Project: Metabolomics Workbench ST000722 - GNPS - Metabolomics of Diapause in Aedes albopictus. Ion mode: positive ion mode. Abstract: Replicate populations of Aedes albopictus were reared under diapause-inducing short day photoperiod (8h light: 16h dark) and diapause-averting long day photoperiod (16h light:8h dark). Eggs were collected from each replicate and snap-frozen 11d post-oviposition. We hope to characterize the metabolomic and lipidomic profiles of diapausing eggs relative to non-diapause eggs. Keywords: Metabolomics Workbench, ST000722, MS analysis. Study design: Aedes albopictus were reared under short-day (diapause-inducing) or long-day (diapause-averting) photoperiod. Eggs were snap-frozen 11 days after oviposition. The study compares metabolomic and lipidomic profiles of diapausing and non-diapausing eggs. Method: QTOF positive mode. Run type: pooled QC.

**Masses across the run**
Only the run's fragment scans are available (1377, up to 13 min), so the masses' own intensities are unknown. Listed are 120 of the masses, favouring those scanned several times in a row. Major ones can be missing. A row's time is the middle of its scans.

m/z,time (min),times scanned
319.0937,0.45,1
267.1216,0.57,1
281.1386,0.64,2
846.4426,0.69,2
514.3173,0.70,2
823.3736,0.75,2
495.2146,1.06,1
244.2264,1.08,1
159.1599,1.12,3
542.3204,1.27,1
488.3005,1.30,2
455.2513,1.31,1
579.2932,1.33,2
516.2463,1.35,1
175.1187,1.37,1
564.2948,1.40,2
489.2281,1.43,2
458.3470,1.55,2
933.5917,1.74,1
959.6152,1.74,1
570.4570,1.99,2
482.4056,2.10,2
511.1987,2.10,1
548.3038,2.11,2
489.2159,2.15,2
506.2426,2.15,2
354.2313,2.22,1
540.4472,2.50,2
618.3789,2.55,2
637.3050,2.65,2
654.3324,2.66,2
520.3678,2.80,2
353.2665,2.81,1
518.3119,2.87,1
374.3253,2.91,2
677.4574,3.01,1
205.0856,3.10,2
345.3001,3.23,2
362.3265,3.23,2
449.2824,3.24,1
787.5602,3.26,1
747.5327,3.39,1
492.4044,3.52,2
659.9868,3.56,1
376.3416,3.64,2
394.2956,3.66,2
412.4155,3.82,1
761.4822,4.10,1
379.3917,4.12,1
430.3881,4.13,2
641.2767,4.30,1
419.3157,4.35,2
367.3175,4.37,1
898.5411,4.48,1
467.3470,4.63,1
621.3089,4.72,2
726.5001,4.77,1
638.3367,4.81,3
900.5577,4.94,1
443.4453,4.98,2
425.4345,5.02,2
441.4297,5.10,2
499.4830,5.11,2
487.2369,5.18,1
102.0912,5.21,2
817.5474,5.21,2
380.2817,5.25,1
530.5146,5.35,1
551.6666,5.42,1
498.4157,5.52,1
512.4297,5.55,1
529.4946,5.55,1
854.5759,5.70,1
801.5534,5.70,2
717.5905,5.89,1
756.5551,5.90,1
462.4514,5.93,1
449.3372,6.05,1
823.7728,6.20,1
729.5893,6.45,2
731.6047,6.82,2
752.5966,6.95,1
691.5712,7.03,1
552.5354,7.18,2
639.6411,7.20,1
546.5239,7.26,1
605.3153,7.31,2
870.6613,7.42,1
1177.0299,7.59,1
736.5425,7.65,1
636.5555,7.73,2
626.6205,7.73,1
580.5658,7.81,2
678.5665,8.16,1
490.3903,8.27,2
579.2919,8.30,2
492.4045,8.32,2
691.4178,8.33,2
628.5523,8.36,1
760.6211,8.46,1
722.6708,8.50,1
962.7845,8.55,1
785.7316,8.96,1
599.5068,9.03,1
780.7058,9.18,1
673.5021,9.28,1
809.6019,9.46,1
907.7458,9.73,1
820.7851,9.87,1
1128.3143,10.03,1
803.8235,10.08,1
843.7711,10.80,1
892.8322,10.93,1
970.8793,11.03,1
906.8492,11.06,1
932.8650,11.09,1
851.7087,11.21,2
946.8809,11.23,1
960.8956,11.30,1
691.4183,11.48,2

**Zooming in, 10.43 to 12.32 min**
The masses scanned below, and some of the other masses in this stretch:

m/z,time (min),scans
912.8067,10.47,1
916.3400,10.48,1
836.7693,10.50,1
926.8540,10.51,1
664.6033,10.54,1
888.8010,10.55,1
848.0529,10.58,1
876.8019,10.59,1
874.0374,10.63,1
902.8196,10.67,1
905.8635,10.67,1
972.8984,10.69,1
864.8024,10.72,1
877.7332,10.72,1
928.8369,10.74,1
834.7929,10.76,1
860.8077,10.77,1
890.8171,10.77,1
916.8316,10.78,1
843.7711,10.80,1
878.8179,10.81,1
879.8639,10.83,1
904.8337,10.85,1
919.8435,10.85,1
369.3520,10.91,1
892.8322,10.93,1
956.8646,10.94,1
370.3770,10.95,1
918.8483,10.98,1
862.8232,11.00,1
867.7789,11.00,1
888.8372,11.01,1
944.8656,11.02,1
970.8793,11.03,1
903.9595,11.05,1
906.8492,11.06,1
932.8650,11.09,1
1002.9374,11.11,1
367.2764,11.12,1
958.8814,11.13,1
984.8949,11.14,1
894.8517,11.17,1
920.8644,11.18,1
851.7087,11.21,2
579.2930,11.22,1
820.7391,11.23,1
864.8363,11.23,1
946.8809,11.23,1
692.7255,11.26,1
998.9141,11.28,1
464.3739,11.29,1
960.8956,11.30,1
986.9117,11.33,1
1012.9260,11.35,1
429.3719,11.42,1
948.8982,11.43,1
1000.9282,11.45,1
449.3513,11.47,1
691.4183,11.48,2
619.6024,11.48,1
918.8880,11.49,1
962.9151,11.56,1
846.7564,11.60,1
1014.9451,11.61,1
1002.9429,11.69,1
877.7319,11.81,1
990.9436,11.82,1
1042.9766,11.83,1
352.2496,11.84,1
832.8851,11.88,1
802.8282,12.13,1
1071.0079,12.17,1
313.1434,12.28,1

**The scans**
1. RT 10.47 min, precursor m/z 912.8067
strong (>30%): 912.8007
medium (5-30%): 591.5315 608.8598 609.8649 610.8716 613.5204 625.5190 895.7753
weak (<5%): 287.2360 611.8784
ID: Ion C58H106NO6+, likely [M+NH4]+ of C58H102O6; structure open. Likely class: Glycerolipids.
Annotated peaks:
  912.8007: C58H106NO6+ precursor
  895.7753: C58H103O6+ (loss of NH3)
  625.5190: C41H69O4+
  613.5204: C40H69O4+
  591.5315: C38H71O4+
  287.2360: C20H31O+

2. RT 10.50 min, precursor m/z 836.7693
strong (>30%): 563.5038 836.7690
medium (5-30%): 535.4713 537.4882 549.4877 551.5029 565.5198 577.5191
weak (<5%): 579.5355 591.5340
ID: Level 3: TG 49:1 | C52H98O6 | [M+NH4]+.
Annotated peaks:
  836.7690: C52H102NO6+ precursor
  577.5191: C37H69O4+
  565.5198: C36H69O4+
  563.5038: C36H67O4+
  551.5029: C35H67O4+
  549.4877: C35H65O4+
  537.4882: C34H65O4+
  535.4713: C34H63O4+

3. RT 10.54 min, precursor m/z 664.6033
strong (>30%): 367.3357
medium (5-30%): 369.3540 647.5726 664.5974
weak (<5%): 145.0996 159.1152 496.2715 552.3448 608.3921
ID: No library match. Candidate ion formulas, none certain: C45H78NO2+ 0.53. If right, neutral C45H74O2, [M+NH4]+. If C45H78NO2+: assigned product ions: 647.5726 C45H75O2+, 367.3357 C27H43+.

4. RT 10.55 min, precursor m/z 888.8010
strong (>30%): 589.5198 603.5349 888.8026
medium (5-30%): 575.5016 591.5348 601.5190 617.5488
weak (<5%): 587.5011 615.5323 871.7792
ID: triacylglycerol; TG 53:3; C56H102O6; [M+NH4]+.
Annotated peaks:
  888.8026: C56H106NO6+ precursor
  871.7792: C56H103O6+ (loss of NH3)
  617.5488: C40H73O4+
  603.5349: C39H71O4+
  601.5190: C39H69O4+
  591.5348: C38H71O4+
  589.5198: C38H69O4+
  587.5011: C38H67O4+
  575.5016: C37H67O4+

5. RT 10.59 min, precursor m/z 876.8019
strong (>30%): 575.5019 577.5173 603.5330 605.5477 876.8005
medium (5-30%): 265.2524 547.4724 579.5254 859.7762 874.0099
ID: Level 3: TG 52:2 | C55H102O6 | [M+NH4]+.
Annotated peaks:
  876.8005: C55H106NO6+ precursor
  859.7762: C55H103O6+ (loss of NH3)
  605.5477: C39H73O4+
  603.5330: C39H71O4+
  577.5173: C37H69O4+
  575.5019: C37H67O4+
  547.4724: C35H63O4+
  265.2524: C18H33O+

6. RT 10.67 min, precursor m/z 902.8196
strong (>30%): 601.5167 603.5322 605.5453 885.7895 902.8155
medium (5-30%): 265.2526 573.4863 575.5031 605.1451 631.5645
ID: triacylglycerol; TG 54:3; C57H104O6; [M+NH4]+.
Annotated peaks:
  902.8155: C57H108NO6+ precursor
  885.7895: C57H105O6+ (loss of NH3)
  631.5645: C41H75O4+
  603.5322: C39H71O4+
  601.5167: C39H69O4+
  575.5031: C37H67O4+
  573.4863: C37H65O4+
  265.2526: C18H33O+

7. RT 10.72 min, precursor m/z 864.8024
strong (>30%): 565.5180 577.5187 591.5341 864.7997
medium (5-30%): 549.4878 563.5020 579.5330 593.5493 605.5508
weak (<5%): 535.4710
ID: Level 3: TG 51:1 | C54H102O6 | [M+NH4]+.
Annotated peaks:
  864.7997: C54H106NO6+ precursor
  605.5508: C39H73O4+
  593.5493: C38H73O4+
  591.5341: C38H71O4+
  579.5330: C37H71O4+
  577.5187: C37H69O4+
  565.5180: C36H69O4+
  563.5020: C36H67O4+
  549.4878: C35H65O4+
  535.4710: C34H63O4+

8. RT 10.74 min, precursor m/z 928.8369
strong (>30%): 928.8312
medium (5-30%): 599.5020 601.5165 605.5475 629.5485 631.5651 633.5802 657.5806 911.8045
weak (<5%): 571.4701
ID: Lipid: TG 56:4 (C59H106O6, [M+NH4]+).
Annotated peaks:
  928.8312: C59H110NO6+ precursor
  911.8045: C59H107O6+ (loss of NH3)
  657.5806: C43H77O4+
  633.5802: C41H77O4+
  631.5651: C41H75O4+
  629.5485: C41H73O4+
  605.5475: C39H73O4+
  601.5165: C39H69O4+
  599.5020: C39H67O4+
  571.4701: C37H63O4+

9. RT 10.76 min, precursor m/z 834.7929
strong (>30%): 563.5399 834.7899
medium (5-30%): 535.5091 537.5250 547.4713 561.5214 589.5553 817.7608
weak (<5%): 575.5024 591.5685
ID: Best ion formula, uncertain: C53H104NO5+.
Annotated peaks:
  834.7899: C53H104NO5+ precursor
  817.7608: C53H101O5+ (loss of NH3)
  591.5685: C39H75O3+
  589.5553: C39H73O3+
  563.5399: C37H71O3+
  561.5214: C37H69O3+
  537.5250: C35H69O3+
  535.5091: C35H67O3+

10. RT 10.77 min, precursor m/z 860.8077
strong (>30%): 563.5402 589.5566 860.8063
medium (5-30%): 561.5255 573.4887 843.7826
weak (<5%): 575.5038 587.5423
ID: Ion C55H106NO5+, likely [M+NH4]+ of C55H102O5; structure open.
Annotated peaks:
  860.8063: C55H106NO5+ precursor
  843.7826: C55H103O5+ (loss of NH3)
  589.5566: C39H73O3+
  563.5402: C37H71O3+
  561.5255: C37H69O3+

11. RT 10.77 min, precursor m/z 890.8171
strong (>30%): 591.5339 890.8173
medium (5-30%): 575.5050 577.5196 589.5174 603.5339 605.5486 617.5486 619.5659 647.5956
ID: Lipid: TG 53:2 (C56H104O6, [M+NH4]+).
Annotated peaks:
  890.8173: C56H108NO6+ precursor
  647.5956: C42H79O4+
  619.5659: C40H75O4+
  617.5486: C40H73O4+
  605.5486: C39H73O4+
  603.5339: C39H71O4+
  591.5339: C38H71O4+
  589.5174: C38H69O4+
  577.5196: C37H69O4+
  575.5050: C37H67O4+

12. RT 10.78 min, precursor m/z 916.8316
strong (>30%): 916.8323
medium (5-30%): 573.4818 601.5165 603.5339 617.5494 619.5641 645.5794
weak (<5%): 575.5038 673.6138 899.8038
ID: triacylglycerol; TG 55:3; C58H106O6; [M+NH4]+.
Annotated peaks:
  916.8323: C58H110NO6+ precursor
  899.8038: C58H107O6+ (loss of NH3)
  673.6138: C44H81O4+
  645.5794: C42H77O4+
  619.5641: C40H75O4+
  617.5494: C40H73O4+
  603.5339: C39H71O4+
  601.5165: C39H69O4+
  575.5038: C37H67O4+

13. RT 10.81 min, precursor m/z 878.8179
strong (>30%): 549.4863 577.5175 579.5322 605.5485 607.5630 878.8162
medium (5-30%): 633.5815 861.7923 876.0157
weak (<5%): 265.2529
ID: Lipid: TG 52:1 (C55H104O6, [M+NH4]+). Only the total of carbons and double bonds is known.
Annotated peaks:
  878.8162: C55H108NO6+ precursor
  861.7923: C55H105O6+ (loss of NH3)
  633.5815: C41H77O4+
  607.5630: C39H75O4+
  605.5485: C39H73O4+
  579.5322: C37H71O4+
  577.5175: C37H69O4+
  549.4863: C35H65O4+

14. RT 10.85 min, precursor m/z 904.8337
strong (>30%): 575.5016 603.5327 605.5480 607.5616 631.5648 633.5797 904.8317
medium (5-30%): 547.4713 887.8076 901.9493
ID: triacylglycerol; TG 54:2; C57H106O6; [M+NH4]+.
Annotated peaks:
  904.8317: C57H110NO6+ precursor
  887.8076: C57H107O6+ (loss of NH3)
  633.5797: C41H77O4+
  631.5648: C41H75O4+
  605.5480: C39H73O4+
  603.5327: C39H71O4+
  575.5016: C37H67O4+
  547.4713: C35H63O4+

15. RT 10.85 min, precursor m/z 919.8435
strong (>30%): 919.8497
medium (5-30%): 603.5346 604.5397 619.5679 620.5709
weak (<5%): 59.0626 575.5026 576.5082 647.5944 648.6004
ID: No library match. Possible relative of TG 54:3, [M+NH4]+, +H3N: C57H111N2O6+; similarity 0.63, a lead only. No confident formula.

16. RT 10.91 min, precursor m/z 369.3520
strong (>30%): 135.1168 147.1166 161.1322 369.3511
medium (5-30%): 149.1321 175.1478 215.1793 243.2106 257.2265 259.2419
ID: Ion formula C27H45+; adduct and structure open.
Annotated peaks:
  369.3511: C27H45+ precursor
  259.2419: C19H31+
  257.2265: C19H29+
  243.2106: C18H27+
  215.1793: C16H23+
  175.1478: C13H19+
  161.1322: C12H17+
  149.1321: C11H17+
  147.1166: C11H15+
  135.1168: C10H15+

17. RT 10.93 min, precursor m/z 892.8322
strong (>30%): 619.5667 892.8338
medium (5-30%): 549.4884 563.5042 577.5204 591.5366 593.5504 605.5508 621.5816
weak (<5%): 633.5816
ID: Level 3: TG 53:1 | C56H106O6 | [M+NH4]+. Sum composition; the individual chains are not resolved.
Annotated peaks:
  892.8338: C56H110NO6+ precursor
  633.5816: C41H77O4+
  621.5816: C40H77O4+
  619.5667: C40H75O4+
  605.5508: C39H73O4+
  593.5504: C38H73O4+
  591.5366: C38H71O4+
  577.5204: C37H69O4+
  563.5042: C36H67O4+
  549.4884: C35H65O4+

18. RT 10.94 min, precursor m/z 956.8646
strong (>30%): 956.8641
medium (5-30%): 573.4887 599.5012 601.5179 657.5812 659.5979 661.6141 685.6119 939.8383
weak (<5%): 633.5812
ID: Lipid: TG 58:4 (C61H110O6, [M+NH4]+).
Annotated peaks:
  956.8641: C61H114NO6+ precursor
  939.8383: C61H111O6+ (loss of NH3)
  685.6119: C45H81O4+
  661.6141: C43H81O4+
  659.5979: C43H79O4+
  657.5812: C43H77O4+
  633.5812: C41H77O4+
  601.5179: C39H69O4+
  599.5012: C39H67O4+
  573.4887: C37H65O4+

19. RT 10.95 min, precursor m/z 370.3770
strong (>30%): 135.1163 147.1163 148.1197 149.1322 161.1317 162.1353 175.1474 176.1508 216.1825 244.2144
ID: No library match. No confident formula. Small ions: 161.1317 C12H17+, 149.1322 C11H17+, 147.1163 C11H15+, 135.1163 C10H15+.

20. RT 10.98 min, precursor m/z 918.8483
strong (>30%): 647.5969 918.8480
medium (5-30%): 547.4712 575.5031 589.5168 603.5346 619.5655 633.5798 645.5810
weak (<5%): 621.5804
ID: Level 3: TG 55:2 | C58H108O6 | [M+NH4]+.
Annotated peaks:
  918.8480: C58H112NO6+ precursor
  647.5969: C42H79O4+
  645.5810: C42H77O4+
  633.5798: C41H77O4+
  621.5804: C40H77O4+
  619.5655: C40H75O4+
  603.5346: C39H71O4+
  589.5168: C38H69O4+
  575.5031: C37H67O4+
  547.4712: C35H63O4+

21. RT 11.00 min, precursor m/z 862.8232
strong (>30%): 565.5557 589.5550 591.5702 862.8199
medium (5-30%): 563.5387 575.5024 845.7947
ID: Best ion formula, uncertain: C55H108NO5+.
Annotated peaks:
  862.8199: C55H108NO5+ precursor
  845.7947: C55H105O5+ (loss of NH3)
  591.5702: C39H75O3+
  589.5550: C39H73O3+
  565.5557: C37H73O3+
  563.5387: C37H71O3+

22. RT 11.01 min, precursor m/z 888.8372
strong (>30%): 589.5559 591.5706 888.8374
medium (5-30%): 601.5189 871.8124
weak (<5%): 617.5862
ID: Best ion formula, uncertain: C57H110NO5+.
Annotated peaks:
  888.8374: C57H110NO5+ precursor
  871.8124: C57H107O5+ (loss of NH3)
  617.5862: C41H77O3+
  591.5706: C39H75O3+
  589.5559: C39H73O3+

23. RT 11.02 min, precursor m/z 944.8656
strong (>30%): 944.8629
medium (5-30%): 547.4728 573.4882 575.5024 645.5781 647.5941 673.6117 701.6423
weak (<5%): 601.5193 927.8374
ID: triacylglycerol; TG 57:3; C60H110O6; [M+NH4]+.
Annotated peaks:
  944.8629: C60H114NO6+ precursor
  927.8374: C60H111O6+ (loss of NH3)
  701.6423: C46H85O4+
  673.6117: C44H81O4+
  647.5941: C42H79O4+
  645.5781: C42H77O4+
  601.5193: C39H69O4+
  575.5024: C37H67O4+
  573.4882: C37H65O4+
  547.4728: C35H63O4+

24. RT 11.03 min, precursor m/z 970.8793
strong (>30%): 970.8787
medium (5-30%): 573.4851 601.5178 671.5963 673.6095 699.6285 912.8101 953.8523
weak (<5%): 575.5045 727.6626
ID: Lipid: TG 59:4 (C62H112O6, [M+NH4]+).
Annotated peaks:
  970.8787: C62H116NO6+ precursor
  953.8523: C62H113O6+ (loss of NH3)
  912.8101: C59H108O6+•
  727.6626: C48H87O4+
  699.6285: C46H83O4+
  673.6095: C44H81O4+
  671.5963: C44H79O4+
  601.5178: C39H69O4+
  575.5045: C37H67O4+
  573.4851: C37H65O4+

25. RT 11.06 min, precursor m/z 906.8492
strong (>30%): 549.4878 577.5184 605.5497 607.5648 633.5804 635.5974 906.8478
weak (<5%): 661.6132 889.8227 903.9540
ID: Level 3: TG 54:1 | C57H108O6 | [M+NH4]+.
Annotated peaks:
  906.8478: C57H112NO6+ precursor
  889.8227: C57H109O6+ (loss of NH3)
  661.6132: C43H81O4+
  635.5974: C41H79O4+
  633.5804: C41H77O4+
  607.5648: C39H75O4+
  605.5497: C39H73O4+
  577.5184: C37H69O4+
  549.4878: C35H65O4+

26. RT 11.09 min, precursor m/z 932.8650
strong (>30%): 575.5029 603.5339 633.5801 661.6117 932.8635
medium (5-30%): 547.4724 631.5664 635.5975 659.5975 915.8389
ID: [M+NH4]+ of TG 56:2, C59H110O6 (rule-based lipid annotation).
Annotated peaks:
  932.8635: C59H114NO6+ precursor
  915.8389: C59H111O6+ (loss of NH3)
  661.6117: C43H81O4+
  659.5975: C43H79O4+
  635.5975: C41H79O4+
  633.5801: C41H77O4+
  631.5664: C41H75O4+
  603.5339: C39H71O4+
  575.5029: C37H67O4+
  547.4724: C35H63O4+

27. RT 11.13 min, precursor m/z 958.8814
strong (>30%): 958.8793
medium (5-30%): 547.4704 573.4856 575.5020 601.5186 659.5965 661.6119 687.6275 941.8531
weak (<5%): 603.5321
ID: Level 3: TG 58:3 | C61H112O6 | [M+NH4]+.
Annotated peaks:
  958.8793: C61H116NO6+ precursor
  941.8531: C61H113O6+ (loss of NH3)
  687.6275: C45H83O4+
  661.6119: C43H81O4+
  659.5965: C43H79O4+
  603.5321: C39H71O4+
  601.5186: C39H69O4+
  575.5020: C37H67O4+
  573.4856: C37H65O4+
  547.4704: C35H63O4+

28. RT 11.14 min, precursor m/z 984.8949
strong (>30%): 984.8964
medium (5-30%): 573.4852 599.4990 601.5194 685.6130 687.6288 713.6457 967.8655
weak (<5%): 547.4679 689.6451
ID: [M+NH4]+ of TG 60:4, C63H114O6 (rule-based lipid annotation).
Annotated peaks:
  984.8964: C63H118NO6+ precursor
  967.8655: C63H115O6+ (loss of NH3)
  713.6457: C47H85O4+
  689.6451: C45H85O4+
  687.6288: C45H83O4+
  685.6130: C45H81O4+
  601.5194: C39H69O4+
  573.4852: C37H65O4+

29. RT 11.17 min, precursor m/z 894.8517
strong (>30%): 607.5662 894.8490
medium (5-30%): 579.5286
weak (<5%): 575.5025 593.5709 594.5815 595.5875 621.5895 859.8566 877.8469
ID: Ion C56H112NO6+, likely [M+NH4]+ of C56H108O6; structure open.
Annotated peaks:
  894.8490: C56H112NO6+ precursor
  607.5662: C39H75O4+
  594.5815: C38H76NO3+

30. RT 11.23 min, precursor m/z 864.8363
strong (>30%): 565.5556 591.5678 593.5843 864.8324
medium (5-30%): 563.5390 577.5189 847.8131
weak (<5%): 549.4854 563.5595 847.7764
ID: Best ion formula, uncertain: C55H110NO5+.
Annotated peaks:
  864.8324: C55H110NO5+ precursor
  847.8131: C55H107O5+ (loss of NH3)
  593.5843: C39H77O3+
  591.5678: C39H75O3+
  565.5556: C37H73O3+
  563.5390: C37H71O3+

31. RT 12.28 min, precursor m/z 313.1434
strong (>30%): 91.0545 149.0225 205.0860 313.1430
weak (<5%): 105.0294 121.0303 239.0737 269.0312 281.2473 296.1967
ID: Likely Benzyl butyl phthalate, CCCCOC(=O)c1ccccc1C(=O)OCc1ccccc1 or a close isomer (C19H20O4, [M+H]+). Likely class: Benzene and substituted derivatives.
Structure candidates for C19H20O4 [M+H]+, most likely first:
  Benzyl butyl phthalate, CCCCOC(=O)c1ccccc1C(=O)OCc1ccccc1 45%
  none of these 55%
Annotated peaks:
  313.1430: C19H21O4+ precursor
  205.0860: C12H13O3+
  149.0225: C8H5O3+
  91.0545: C7H7+

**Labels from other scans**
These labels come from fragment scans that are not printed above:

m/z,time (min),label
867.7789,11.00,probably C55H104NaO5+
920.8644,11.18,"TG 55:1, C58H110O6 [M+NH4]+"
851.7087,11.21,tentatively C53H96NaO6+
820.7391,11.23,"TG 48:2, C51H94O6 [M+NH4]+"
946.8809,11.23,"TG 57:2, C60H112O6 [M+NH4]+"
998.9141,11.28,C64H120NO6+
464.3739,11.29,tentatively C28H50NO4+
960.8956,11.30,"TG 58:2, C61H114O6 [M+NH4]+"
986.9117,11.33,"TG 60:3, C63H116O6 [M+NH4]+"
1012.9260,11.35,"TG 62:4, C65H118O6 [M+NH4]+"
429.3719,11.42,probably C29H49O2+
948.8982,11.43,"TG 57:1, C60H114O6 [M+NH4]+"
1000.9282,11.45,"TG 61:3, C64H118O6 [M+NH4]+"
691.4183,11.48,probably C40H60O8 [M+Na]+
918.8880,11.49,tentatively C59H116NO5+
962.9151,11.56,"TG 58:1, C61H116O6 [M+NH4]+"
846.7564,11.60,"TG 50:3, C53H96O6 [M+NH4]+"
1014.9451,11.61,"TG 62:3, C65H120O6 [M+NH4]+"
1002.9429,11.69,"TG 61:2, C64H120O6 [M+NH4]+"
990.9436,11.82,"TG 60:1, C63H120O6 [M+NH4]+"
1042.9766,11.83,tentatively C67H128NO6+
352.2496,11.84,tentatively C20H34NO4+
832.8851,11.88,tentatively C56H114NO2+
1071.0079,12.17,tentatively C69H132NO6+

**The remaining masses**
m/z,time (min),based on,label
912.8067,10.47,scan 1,probably C58H102O6 [M+NH4]+
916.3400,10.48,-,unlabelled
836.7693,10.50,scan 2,"TG 49:1, C52H98O6 [M+NH4]+"
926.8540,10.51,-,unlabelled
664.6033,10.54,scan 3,unlabelled
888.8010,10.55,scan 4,"TG 53:3, C56H102O6 [M+NH4]+"
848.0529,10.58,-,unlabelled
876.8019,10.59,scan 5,"TG 52:2, C55H102O6 [M+NH4]+"
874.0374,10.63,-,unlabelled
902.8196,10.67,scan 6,"TG 54:3, C57H104O6 [M+NH4]+"
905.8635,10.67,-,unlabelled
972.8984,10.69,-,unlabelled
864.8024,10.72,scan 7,"TG 51:1, C54H102O6 [M+NH4]+"
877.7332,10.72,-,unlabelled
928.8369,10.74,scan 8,"TG 56:4, C59H106O6 [M+NH4]+"
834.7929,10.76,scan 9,tentatively C53H104NO5+
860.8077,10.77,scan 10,probably C55H102O5 [M+NH4]+
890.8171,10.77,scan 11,"TG 53:2, C56H104O6 [M+NH4]+"
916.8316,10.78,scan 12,"TG 55:3, C58H106O6 [M+NH4]+"
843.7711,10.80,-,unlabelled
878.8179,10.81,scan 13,"TG 52:1, C55H104O6 [M+NH4]+"
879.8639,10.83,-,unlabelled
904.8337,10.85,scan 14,"TG 54:2, C57H106O6 [M+NH4]+"
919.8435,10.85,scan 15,unlabelled
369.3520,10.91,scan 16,C27H45+
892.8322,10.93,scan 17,"TG 53:1, C56H106O6 [M+NH4]+"
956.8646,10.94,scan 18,"TG 58:4, C61H110O6 [M+NH4]+"
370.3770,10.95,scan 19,unlabelled
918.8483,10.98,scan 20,"TG 55:2, C58H108O6 [M+NH4]+"
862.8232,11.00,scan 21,tentatively C55H108NO5+
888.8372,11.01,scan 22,tentatively C57H110NO5+
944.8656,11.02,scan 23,"TG 57:3, C60H110O6 [M+NH4]+"
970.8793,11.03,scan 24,"TG 59:4, C62H112O6 [M+NH4]+"
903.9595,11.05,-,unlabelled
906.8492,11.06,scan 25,"TG 54:1, C57H108O6 [M+NH4]+"
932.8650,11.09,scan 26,"TG 56:2, C59H110O6 [M+NH4]+"
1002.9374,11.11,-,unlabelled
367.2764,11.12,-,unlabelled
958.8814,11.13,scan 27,"TG 58:3, C61H112O6 [M+NH4]+"
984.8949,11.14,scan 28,"TG 60:4, C63H114O6 [M+NH4]+"
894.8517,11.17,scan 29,probably C56H108O6 [M+NH4]+
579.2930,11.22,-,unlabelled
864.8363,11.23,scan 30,tentatively C55H110NO5+
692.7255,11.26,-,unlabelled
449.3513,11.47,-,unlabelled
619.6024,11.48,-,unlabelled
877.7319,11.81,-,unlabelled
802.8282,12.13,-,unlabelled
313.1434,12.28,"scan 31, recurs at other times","likely Benzyl butyl phthalate or an isomer, C19H20O4 [M+H]+, usually a lab contaminant (perhaps background, or a peak's tail)"